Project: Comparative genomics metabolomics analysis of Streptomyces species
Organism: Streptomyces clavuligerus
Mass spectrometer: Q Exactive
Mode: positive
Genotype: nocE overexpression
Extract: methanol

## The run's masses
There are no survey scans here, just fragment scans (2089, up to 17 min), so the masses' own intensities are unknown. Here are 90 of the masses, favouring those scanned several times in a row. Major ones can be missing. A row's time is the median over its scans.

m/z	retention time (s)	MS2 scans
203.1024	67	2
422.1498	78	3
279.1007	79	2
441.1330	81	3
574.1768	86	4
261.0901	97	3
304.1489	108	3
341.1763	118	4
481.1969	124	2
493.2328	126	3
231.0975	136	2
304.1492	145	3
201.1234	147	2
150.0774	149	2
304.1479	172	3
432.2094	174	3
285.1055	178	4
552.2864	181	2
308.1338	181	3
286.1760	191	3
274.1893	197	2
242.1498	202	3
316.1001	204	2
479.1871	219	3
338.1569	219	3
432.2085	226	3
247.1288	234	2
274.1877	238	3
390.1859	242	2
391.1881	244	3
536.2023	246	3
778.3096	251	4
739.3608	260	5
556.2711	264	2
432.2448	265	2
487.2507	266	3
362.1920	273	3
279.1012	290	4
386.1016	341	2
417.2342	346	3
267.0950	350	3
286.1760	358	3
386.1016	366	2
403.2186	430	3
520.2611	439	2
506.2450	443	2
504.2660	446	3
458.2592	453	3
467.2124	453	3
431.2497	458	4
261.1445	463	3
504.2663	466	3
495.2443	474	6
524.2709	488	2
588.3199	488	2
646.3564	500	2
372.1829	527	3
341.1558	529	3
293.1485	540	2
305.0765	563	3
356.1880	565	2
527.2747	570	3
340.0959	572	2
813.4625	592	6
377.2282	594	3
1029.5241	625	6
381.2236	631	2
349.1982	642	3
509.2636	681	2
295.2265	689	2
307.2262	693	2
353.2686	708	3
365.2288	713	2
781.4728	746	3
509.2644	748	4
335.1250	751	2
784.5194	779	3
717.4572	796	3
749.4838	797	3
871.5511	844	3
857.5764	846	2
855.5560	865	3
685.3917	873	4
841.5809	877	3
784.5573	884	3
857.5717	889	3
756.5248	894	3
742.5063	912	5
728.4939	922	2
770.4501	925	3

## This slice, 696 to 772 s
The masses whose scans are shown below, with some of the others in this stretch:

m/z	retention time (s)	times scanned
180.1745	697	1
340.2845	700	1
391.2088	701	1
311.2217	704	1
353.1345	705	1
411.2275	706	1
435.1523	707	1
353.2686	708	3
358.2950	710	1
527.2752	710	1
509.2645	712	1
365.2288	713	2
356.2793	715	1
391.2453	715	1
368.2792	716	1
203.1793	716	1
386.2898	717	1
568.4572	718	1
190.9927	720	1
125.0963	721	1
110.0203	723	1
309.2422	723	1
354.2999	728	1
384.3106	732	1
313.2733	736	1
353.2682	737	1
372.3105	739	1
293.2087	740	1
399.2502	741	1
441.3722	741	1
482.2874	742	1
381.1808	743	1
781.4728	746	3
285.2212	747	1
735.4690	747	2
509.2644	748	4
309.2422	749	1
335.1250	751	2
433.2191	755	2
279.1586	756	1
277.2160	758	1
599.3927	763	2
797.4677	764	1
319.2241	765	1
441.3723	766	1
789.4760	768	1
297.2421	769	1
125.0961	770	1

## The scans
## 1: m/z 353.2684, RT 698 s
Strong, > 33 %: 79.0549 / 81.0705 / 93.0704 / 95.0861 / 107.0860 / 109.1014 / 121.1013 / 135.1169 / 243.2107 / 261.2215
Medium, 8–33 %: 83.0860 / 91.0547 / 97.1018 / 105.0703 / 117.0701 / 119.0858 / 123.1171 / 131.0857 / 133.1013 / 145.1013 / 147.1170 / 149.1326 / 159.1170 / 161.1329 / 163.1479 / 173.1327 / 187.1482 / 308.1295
Lipid MG 18:3 (C21H36O4, [M+H]+); chains and positions are not fixed.
Peak assignments: m/z 79.0549 C6H7+; m/z 81.0705 C6H9+; m/z 83.0860 C6H11+; m/z 91.0547 C7H7+; m/z 93.0704 C7H9+; m/z 95.0861 C7H11+; m/z 97.1018 C7H13+; m/z 105.0703 C8H9+; m/z 107.0860 C8H11+; m/z 109.1014 C8H13+; m/z 117.0701 C9H9+; m/z 119.0858 C9H11+; m/z 121.1013 C9H13+; m/z 123.1171 C9H15+; m/z 131.0857 C10H11+; m/z 133.1013 C10H13+; m/z 135.1169 C10H15+; m/z 145.1013 C11H13+; m/z 147.1170 C11H15+; m/z 149.1326 C11H17+; m/z 159.1170 C12H15+; m/z 161.1329 C12H17+ loss of C9H20O4; m/z 163.1479 C12H19+ loss of C9H18O4; m/z 173.1327 C13H17+; m/z 187.1482 C14H19+; m/z 243.2107 C18H27+; m/z 261.2215 C18H29O+ loss of C3H8O3

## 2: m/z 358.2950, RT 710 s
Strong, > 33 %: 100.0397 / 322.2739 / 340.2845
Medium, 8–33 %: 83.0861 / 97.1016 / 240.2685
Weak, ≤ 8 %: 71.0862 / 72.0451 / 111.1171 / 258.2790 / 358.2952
Composition C20H40NO4+; not identified further.
Peak assignments: m/z 72.0451 C3H6NO+; m/z 83.0861 C6H11+; m/z 97.1016 C7H13+; m/z 100.0397 C4H6NO2+; m/z 111.1171 C8H15+; m/z 240.2685 C16H34N+ loss of C4H6O4; m/z 258.2790 C16H36NO+ loss of C4H4O3; m/z 322.2739 C20H36NO2+ loss of 2 H2O; m/z 340.2845 C20H38NO3+ loss of H2O; m/z 358.2952 precursor

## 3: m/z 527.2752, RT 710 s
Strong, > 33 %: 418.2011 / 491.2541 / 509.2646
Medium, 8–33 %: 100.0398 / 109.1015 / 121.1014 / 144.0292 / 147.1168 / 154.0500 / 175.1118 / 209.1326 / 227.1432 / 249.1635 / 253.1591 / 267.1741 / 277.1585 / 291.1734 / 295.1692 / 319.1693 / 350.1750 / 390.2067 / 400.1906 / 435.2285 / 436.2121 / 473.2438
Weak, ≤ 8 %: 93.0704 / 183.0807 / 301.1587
Ion C29H39N2O7+, likely [M+H]+ of C29H38N2O7; structure open.
Ranked candidates for C29H38N2O7 [M+H]+: 10-epi-hydroxymaltophilin, CCC1CC2CC3C4CC=CC(=O)NCCC(O)C5NC(=O)C(=C(O)C=CC4CC(=O)C3C2(O)C1C)C5=O: 0.18; other: 0.82
Peak assignments: m/z 93.0704 C7H9+; m/z 100.0398 C4H6NO2+; m/z 109.1015 C8H13+; m/z 121.1014 C9H13+; m/z 144.0292 C5H6NO4+; m/z 147.1168 C11H15+; m/z 154.0500 C7H8NO3+; m/z 175.1118 C12H15O+; m/z 183.0807 C13H11O+; m/z 209.1326 C16H17+; m/z 227.1432 C16H19O+; m/z 249.1635 C19H21+; m/z 253.1591 C18H21O+; m/z 267.1741 C19H23O+; m/z 277.1585 C20H21O+; m/z 295.1692 C20H23O2+; m/z 301.1587 C22H21O+; m/z 319.1693 C22H23O2+; m/z 350.1750 C22H24NO3+ loss of C7H15NO4; m/z 390.2067 C25H28NO3+ loss of C4H11NO4; m/z 400.1906 C26H26NO3+; m/z 418.2011 C26H28NO4+; m/z 435.2285 C26H31N2O4+ loss of C3H8O3; m/z 436.2121 C26H30NO5+ loss of C3H9NO2; m/z 473.2438 C29H33N2O4+ loss of 3 H2O; m/z 491.2541 C29H35N2O5+ loss of 2 H2O; m/z 509.2646 C29H37N2O6+ loss of H2O

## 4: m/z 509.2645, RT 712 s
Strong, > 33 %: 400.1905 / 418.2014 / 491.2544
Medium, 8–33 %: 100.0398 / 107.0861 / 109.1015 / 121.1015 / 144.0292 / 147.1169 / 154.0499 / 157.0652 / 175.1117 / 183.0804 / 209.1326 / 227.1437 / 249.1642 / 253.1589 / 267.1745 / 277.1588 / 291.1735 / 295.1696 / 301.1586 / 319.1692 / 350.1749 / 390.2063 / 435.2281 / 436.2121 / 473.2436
Elutes with scan 3, and together they fit one molecule, C29H38N2O7, as [M+H]+ there and [M+H-H2O]+ here. That would make the ion C29H37N2O6+.
Peak assignments: m/z 100.0398 C4H6NO2+; m/z 107.0861 C8H11+; m/z 109.1015 C8H13+; m/z 121.1015 C9H13+; m/z 144.0292 C5H6NO4+; m/z 147.1169 C11H15+; m/z 154.0499 C7H8NO3+; m/z 157.0652 C11H9O+; m/z 175.1117 C12H15O+; m/z 183.0804 C13H11O+; m/z 209.1326 C16H17+; m/z 227.1437 C16H19O+; m/z 249.1642 C19H21+; m/z 253.1589 C18H21O+; m/z 267.1745 C19H23O+; m/z 277.1588 C20H21O+; m/z 295.1696 C20H23O2+; m/z 301.1586 C22H21O+; m/z 319.1692 C22H23O2+ loss of C7H14N2O4; m/z 350.1749 C22H24NO3+ loss of C7H13NO3; m/z 390.2063 C25H28NO3+ loss of C4H9NO3; m/z 400.1905 C26H26NO3+; m/z 418.2014 C26H28NO4+ loss of C3H9NO2; m/z 435.2281 C26H31N2O4+ loss of C3H6O2; m/z 436.2121 C26H30NO5+ loss of C3H7NO; m/z 473.2436 C29H33N2O4+ loss of 2 H2O; m/z 491.2544 C29H35N2O5+ loss of H2O

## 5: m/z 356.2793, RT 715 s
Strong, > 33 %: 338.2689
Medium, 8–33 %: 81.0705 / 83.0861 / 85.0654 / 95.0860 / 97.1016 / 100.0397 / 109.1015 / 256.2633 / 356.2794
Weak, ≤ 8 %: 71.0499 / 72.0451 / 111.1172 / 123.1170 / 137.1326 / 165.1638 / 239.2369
Ion C20H38NO4+, likely [M+H]+ of C20H37NO4; structure open.
Peak assignments: m/z 81.0705 C6H9+; m/z 83.0861 C6H11+; m/z 85.0654 C5H9O+; m/z 95.0860 C7H11+; m/z 97.1016 C7H13+; m/z 100.0397 C4H6NO2+; m/z 109.1015 C8H13+; m/z 111.1172 C8H15+; m/z 123.1170 C9H15+; m/z 239.2369 C16H31O+ loss of C4H7NO3; m/z 256.2633 C16H34NO+ loss of C4H4O3; m/z 338.2689 C20H36NO3+ loss of H2O; m/z 356.2794 precursor

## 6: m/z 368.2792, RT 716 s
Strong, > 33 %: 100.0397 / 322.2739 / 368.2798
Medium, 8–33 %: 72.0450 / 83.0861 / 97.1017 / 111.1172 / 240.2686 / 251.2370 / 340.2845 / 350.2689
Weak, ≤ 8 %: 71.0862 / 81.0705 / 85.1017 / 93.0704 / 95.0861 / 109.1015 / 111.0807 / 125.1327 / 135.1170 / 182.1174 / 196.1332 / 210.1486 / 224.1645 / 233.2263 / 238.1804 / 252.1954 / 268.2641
Composition C21H38NO4+; not identified further.
Peak assignments: m/z 71.0862 C5H11+; m/z 72.0450 C3H6NO+; m/z 81.0705 C6H9+; m/z 83.0861 C6H11+; m/z 85.1017 C6H13+; m/z 95.0861 C7H11+; m/z 97.1017 C7H13+; m/z 100.0397 C4H6NO2+; m/z 109.1015 C8H13+; m/z 111.1172 C8H15+; m/z 196.1332 C11H18NO2+ loss of C10H20O2; m/z 210.1486 C12H20NO2+ loss of C9H18O2; m/z 233.2263 C17H29+ loss of C4H9NO4; m/z 238.1804 C14H24NO2+ loss of C7H14O2; m/z 240.2686 C16H34N+ loss of C5H4O4; m/z 251.2370 C17H31O+ loss of C4H7NO3; m/z 322.2739 C20H36NO2+ loss of CH2O2; m/z 340.2845 C20H38NO3+ loss of CO; m/z 350.2689 C21H36NO3+ loss of H2O; m/z 368.2798 precursor

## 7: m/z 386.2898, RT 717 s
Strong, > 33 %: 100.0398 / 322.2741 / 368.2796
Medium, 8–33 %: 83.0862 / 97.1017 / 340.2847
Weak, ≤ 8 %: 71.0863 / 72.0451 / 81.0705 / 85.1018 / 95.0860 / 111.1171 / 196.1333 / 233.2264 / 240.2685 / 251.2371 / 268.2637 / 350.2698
Ion C21H40NO5+, likely [M+H]+ of C21H39NO5; structure open.
Peak assignments: m/z 71.0863 C5H11+; m/z 72.0451 C3H6NO+; m/z 81.0705 C6H9+; m/z 83.0862 C6H11+; m/z 95.0860 C7H11+; m/z 97.1017 C7H13+; m/z 100.0398 C4H6NO2+; m/z 111.1171 C8H15+; m/z 240.2685 C16H34N+ loss of C5H6O5; m/z 251.2371 C17H31O+ loss of C4H9NO4; m/z 268.2637 C17H34NO+ loss of C4H6O4; m/z 322.2741 C20H36NO2+ loss of CH2O2 + H2O; m/z 340.2847 C20H38NO3+ loss of CH2O2; m/z 350.2698 C21H36NO3+ loss of 2 H2O; m/z 368.2796 C21H38NO4+ loss of H2O

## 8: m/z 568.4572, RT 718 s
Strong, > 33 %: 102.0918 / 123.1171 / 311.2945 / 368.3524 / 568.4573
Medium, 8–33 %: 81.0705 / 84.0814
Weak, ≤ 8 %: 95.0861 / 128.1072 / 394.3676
Composition C33H62NO6+; not identified further.
Peak assignments: m/z 81.0705 C6H9+; m/z 84.0814 C5H10N+; m/z 95.0861 C7H11+; m/z 102.0918 C5H12NO+; m/z 123.1171 C9H15+; m/z 311.2945 C20H39O2+; m/z 368.3524 C23H46NO2+; m/z 394.3676 C25H48NO2+ loss of C8H14O4; m/z 568.4573 precursor

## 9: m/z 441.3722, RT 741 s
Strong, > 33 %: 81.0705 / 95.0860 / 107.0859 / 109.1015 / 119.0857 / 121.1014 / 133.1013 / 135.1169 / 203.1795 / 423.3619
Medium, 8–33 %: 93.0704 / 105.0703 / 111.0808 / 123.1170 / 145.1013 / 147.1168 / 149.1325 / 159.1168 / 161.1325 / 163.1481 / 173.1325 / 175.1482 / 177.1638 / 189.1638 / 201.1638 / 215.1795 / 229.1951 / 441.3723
Composition C30H49O2+; not identified further.
Peak assignments: m/z 81.0705 C6H9+; m/z 93.0704 C7H9+; m/z 95.0860 C7H11+; m/z 105.0703 C8H9+; m/z 107.0859 C8H11+; m/z 109.1015 C8H13+; m/z 111.0808 C7H11O+; m/z 119.0857 C9H11+; m/z 121.1014 C9H13+; m/z 123.1170 C9H15+; m/z 133.1013 C10H13+; m/z 135.1169 C10H15+; m/z 145.1013 C11H13+; m/z 147.1168 C11H15+; m/z 149.1325 C11H17+; m/z 159.1168 C12H15+; m/z 161.1325 C12H17+; m/z 163.1481 C12H19+; m/z 173.1325 C13H17+; m/z 175.1482 C13H19+; m/z 177.1638 C13H21+; m/z 189.1638 C14H21+; m/z 201.1638 C15H21+; m/z 203.1795 C15H23+; m/z 215.1795 C16H23+; m/z 229.1951 C17H25+; m/z 423.3619 C30H47O+ loss of H2O; m/z 441.3723 precursor

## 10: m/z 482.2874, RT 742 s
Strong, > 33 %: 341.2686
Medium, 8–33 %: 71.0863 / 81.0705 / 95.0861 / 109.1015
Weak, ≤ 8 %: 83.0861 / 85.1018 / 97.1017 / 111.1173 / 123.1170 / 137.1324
Composition C22H45NO8P+; not identified further.
Peak assignments: m/z 71.0863 C5H11+; m/z 81.0705 C6H9+; m/z 83.0861 C6H11+; m/z 85.1018 C6H13+; m/z 95.0861 C7H11+; m/z 97.1017 C7H13+; m/z 109.1015 C8H13+; m/z 111.1173 C8H15+; m/z 123.1170 C9H15+; m/z 137.1324 C10H17+; m/z 341.2686 C20H37O4+ loss of C2H8NO4P

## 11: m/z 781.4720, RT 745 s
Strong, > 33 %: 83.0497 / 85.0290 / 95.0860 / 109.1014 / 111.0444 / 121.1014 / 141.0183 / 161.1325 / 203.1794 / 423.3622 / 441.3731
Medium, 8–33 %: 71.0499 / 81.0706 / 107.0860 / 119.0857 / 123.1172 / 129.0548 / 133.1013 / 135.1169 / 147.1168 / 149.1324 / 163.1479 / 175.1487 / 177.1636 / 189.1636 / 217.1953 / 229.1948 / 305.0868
Ion C42H69O13+, likely [M+H]+ of C42H68O13; structure open.
Peak assignments: m/z 71.0499 C4H7O+; m/z 81.0706 C6H9+; m/z 83.0497 C5H7O+; m/z 85.0290 C4H5O2+; m/z 95.0860 C7H11+; m/z 107.0860 C8H11+; m/z 109.1014 C8H13+; m/z 111.0444 C6H7O2+; m/z 119.0857 C9H11+; m/z 121.1014 C9H13+; m/z 123.1172 C9H15+; m/z 129.0548 C6H9O3+; m/z 133.1013 C10H13+; m/z 135.1169 C10H15+; m/z 141.0183 C6H5O4+; m/z 147.1168 C11H15+; m/z 149.1324 C11H17+; m/z 161.1325 C12H17+; m/z 163.1479 C12H19+; m/z 175.1487 C13H19+; m/z 177.1636 C13H21+; m/z 189.1636 C14H21+; m/z 203.1794 C15H23+; m/z 217.1953 C16H25+; m/z 229.1948 C17H25+; m/z 305.0868 C12H17O9+; m/z 423.3622 C30H47O+; m/z 441.3731 C30H49O2+

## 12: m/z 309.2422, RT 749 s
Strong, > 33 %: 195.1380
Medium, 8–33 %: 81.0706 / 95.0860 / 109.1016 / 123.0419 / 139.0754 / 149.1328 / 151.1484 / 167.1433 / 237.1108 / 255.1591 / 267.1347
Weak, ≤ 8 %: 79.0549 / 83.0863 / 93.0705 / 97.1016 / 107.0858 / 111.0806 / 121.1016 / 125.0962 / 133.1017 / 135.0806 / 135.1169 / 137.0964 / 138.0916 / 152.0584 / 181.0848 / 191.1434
Composition C19H33O3+; not identified further.
Peak assignments: m/z 81.0706 C6H9+; m/z 83.0863 C6H11+; m/z 93.0705 C7H9+; m/z 95.0860 C7H11+; m/z 97.1016 C7H13+; m/z 107.0858 C8H11+; m/z 109.1016 C8H13+; m/z 111.0806 C7H11O+ loss of C12H22O2; m/z 121.1016 C9H13+ loss of C10H20O3; m/z 125.0962 C8H13O+ loss of C11H20O2; m/z 135.0806 C9H11O+ loss of C10H22O2; m/z 135.1169 C10H15+ loss of C9H18O3; m/z 137.0964 C9H13O+ loss of C10H20O2; m/z 139.0754 C8H11O2+ loss of C11H22O; m/z 149.1328 C11H17+ loss of C8H16O3; m/z 151.1484 C11H19+ loss of C8H14O3; m/z 167.1433 C11H19O+ loss of C8H14O2; m/z 191.1434 C13H19O+ loss of C6H14O2; m/z 195.1380 C12H19O2+ loss of C7H14O

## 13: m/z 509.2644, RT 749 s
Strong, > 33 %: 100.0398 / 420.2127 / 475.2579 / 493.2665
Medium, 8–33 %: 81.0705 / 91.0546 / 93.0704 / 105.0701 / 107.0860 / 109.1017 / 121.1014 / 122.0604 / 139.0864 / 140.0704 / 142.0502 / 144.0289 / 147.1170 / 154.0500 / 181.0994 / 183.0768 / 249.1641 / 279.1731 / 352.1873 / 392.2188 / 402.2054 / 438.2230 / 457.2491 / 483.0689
Composition C29H37N2O6+; not identified further.
Peak assignments: m/z 81.0705 C6H9+; m/z 91.0546 C7H7+; m/z 93.0704 C7H9+; m/z 100.0398 C4H6NO2+; m/z 105.0701 C8H9+; m/z 107.0860 C8H11+; m/z 109.1017 C8H13+; m/z 121.1014 C9H13+; m/z 122.0604 C7H8NO+; m/z 139.0864 C7H11N2O+; m/z 140.0704 C7H10NO2+; m/z 142.0502 C6H8NO3+; m/z 144.0289 C5H6NO4+; m/z 147.1170 C11H15+; m/z 154.0500 C7H8NO3+; m/z 183.0768 C8H11N2O3+; m/z 249.1641 C19H21+; m/z 392.2188 C22H32O6+•; m/z 402.2054 C23H30O6+•

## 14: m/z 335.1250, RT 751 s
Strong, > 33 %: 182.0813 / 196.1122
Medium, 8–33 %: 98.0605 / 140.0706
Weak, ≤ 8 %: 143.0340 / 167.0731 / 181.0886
By mass alone: 140.0706 C7H10NO2+, 98.0605 C5H8NO+.

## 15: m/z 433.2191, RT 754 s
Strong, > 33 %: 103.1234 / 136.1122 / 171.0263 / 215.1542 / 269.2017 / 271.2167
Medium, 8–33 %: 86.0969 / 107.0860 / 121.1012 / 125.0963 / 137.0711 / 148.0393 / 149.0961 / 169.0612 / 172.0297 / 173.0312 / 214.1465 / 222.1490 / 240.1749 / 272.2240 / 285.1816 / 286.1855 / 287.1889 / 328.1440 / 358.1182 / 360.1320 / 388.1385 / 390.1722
Ranked ion formulas (unconfirmed): C20H29N6O5+ 0.17. By mass alone: 169.0612 C7H9N2O3+, 149.0961 C10H13O+, 137.0711 C7H9N2O+, 136.1122 C9H14N+, 125.0963 C8H13O+, 121.1012 C9H13+, 107.0860 C8H11+, 103.1234 C5H15N2+, 86.0969 C5H12N+.

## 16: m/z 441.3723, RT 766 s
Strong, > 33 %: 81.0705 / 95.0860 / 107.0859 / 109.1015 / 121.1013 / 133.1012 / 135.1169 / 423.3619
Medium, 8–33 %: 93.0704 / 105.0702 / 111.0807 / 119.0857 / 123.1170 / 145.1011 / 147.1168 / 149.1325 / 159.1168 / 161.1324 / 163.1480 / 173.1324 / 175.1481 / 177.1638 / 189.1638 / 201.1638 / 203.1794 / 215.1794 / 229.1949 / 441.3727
Composition C30H49O2+; not identified further. Likely class: Prenol lipids.
Peak assignments: m/z 81.0705 C6H9+; m/z 93.0704 C7H9+; m/z 95.0860 C7H11+; m/z 105.0702 C8H9+; m/z 107.0859 C8H11+; m/z 109.1015 C8H13+; m/z 111.0807 C7H11O+; m/z 119.0857 C9H11+; m/z 121.1013 C9H13+; m/z 123.1170 C9H15+; m/z 133.1012 C10H13+; m/z 135.1169 C10H15+; m/z 145.1011 C11H13+; m/z 147.1168 C11H15+; m/z 149.1325 C11H17+; m/z 159.1168 C12H15+; m/z 161.1324 C12H17+; m/z 163.1480 C12H19+; m/z 173.1324 C13H17+; m/z 175.1481 C13H19+; m/z 177.1638 C13H21+; m/z 189.1638 C14H21+; m/z 201.1638 C15H21+; m/z 203.1794 C15H23+; m/z 215.1794 C16H23+; m/z 229.1949 C17H25+; m/z 423.3619 C30H47O+ loss of H2O; m/z 441.3727 precursor

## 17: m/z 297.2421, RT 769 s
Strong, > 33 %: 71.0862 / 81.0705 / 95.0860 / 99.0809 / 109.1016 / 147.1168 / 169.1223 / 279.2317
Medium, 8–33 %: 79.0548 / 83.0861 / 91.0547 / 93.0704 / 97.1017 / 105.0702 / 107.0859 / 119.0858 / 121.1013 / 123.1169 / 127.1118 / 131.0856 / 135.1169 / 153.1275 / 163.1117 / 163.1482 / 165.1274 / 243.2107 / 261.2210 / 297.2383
Composition C18H33O3+; not identified further.
Peak assignments: m/z 71.0862 C5H11+; m/z 79.0548 C6H7+; m/z 81.0705 C6H9+; m/z 83.0861 C6H11+; m/z 91.0547 C7H7+; m/z 93.0704 C7H9+; m/z 95.0860 C7H11+; m/z 97.1017 C7H13+; m/z 99.0809 C6H11O+ loss of C12H22O2; m/z 105.0702 C8H9+; m/z 107.0859 C8H11+ loss of C10H22O3; m/z 109.1016 C8H13+ loss of C10H20O3; m/z 119.0858 C9H11+; m/z 121.1013 C9H13+ loss of C9H20O3; m/z 123.1169 C9H15+ loss of C9H18O3; m/z 127.1118 C8H15O+ loss of C10H18O2; m/z 131.0856 C10H11+; m/z 135.1169 C10H15+ loss of C8H18O3; m/z 147.1168 C11H15+; m/z 153.1275 C10H17O+ loss of C8H16O2; m/z 163.1117 C11H15O+; m/z 163.1482 C12H19+ loss of C6H14O3; m/z 165.1274 C11H17O+ loss of C7H16O2; m/z 169.1223 C10H17O2+ loss of C8H16O; m/z 243.2107 C18H27+ loss of 3 H2O; m/z 261.2210 C18H29O+ loss of 2 H2O; m/z 279.2317 C18H31O2+ loss of H2O

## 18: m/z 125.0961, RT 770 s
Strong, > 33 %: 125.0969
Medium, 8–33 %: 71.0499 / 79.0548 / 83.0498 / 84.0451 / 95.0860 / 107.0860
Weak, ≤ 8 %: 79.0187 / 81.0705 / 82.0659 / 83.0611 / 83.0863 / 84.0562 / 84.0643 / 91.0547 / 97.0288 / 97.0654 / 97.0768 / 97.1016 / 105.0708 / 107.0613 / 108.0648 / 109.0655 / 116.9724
Composition C8H13O+; not identified further.
Peak assignments: m/z 71.0499 C4H7O+ loss of C4H6; m/z 79.0548 C6H7+ loss of C2H6O; m/z 81.0705 C6H9+ loss of C2H4O; m/z 83.0498 C5H7O+ loss of C3H6; m/z 83.0863 C6H11+ loss of C2H2O; m/z 91.0547 C7H7+; m/z 95.0860 C7H11+ loss of CH2O; m/z 97.0654 C6H9O+ loss of C2H4; m/z 97.1016 C7H13+ loss of CO; m/z 107.0860 C8H11+ loss of H2O; m/z 109.0655 C7H9O+ loss of CH4; m/z 125.0969 precursor

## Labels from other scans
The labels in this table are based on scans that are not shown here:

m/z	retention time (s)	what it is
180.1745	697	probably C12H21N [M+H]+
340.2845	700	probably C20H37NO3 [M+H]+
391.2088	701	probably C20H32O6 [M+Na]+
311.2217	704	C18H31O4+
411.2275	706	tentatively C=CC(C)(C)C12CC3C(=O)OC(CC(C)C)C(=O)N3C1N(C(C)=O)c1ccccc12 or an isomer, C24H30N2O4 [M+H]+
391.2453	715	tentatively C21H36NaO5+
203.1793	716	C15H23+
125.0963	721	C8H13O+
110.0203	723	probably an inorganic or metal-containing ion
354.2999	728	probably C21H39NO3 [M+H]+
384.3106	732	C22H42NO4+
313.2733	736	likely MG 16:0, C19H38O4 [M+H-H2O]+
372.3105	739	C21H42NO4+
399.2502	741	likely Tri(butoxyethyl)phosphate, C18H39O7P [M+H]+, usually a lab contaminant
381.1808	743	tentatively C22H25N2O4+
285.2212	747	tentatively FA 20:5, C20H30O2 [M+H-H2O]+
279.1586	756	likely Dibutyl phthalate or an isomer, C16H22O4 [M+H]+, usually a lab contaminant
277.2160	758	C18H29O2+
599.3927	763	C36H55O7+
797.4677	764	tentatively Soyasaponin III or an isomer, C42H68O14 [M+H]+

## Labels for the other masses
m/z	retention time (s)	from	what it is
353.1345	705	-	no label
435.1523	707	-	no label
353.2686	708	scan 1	MG 18:3, C21H36O4 [M+H]+
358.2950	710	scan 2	C20H40NO4+
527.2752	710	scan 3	probably C29H38N2O7 [M+H]+
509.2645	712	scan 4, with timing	probably [M+H-H2O]+ of the molecule that gives 527.2752 (C29H38N2O7)
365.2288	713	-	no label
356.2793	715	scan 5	probably C20H37NO4 [M+H]+
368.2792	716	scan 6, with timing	probably [M+H-H2O]+ of the molecule that gives 386.2898 (C21H39NO5)
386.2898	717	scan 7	probably C21H39NO5 [M+H]+
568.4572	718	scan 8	C33H62NO6+
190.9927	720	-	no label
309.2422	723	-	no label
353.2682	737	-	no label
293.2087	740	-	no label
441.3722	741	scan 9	C30H49O2+
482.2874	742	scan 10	C22H45NO8P+
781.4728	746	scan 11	probably C42H68O13 [M+H]+
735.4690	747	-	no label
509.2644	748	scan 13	C29H37N2O6+
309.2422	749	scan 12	C19H33O3+
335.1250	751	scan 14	no label
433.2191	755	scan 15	no label
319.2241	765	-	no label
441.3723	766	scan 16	C30H49O2+
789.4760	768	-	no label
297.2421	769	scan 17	C18H33O3+
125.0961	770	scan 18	C8H13O+

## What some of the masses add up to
- At 710 s, 2 masses probably come from one molecule, C29H38N2O7: 527.2752 [M+H]+ and 509.2645 [M+H-H2O]+.
- At 717 s, 2 masses probably come from one molecule, C21H39NO5: 386.2898 [M+H]+ and 368.2792 [M+H-H2O]+.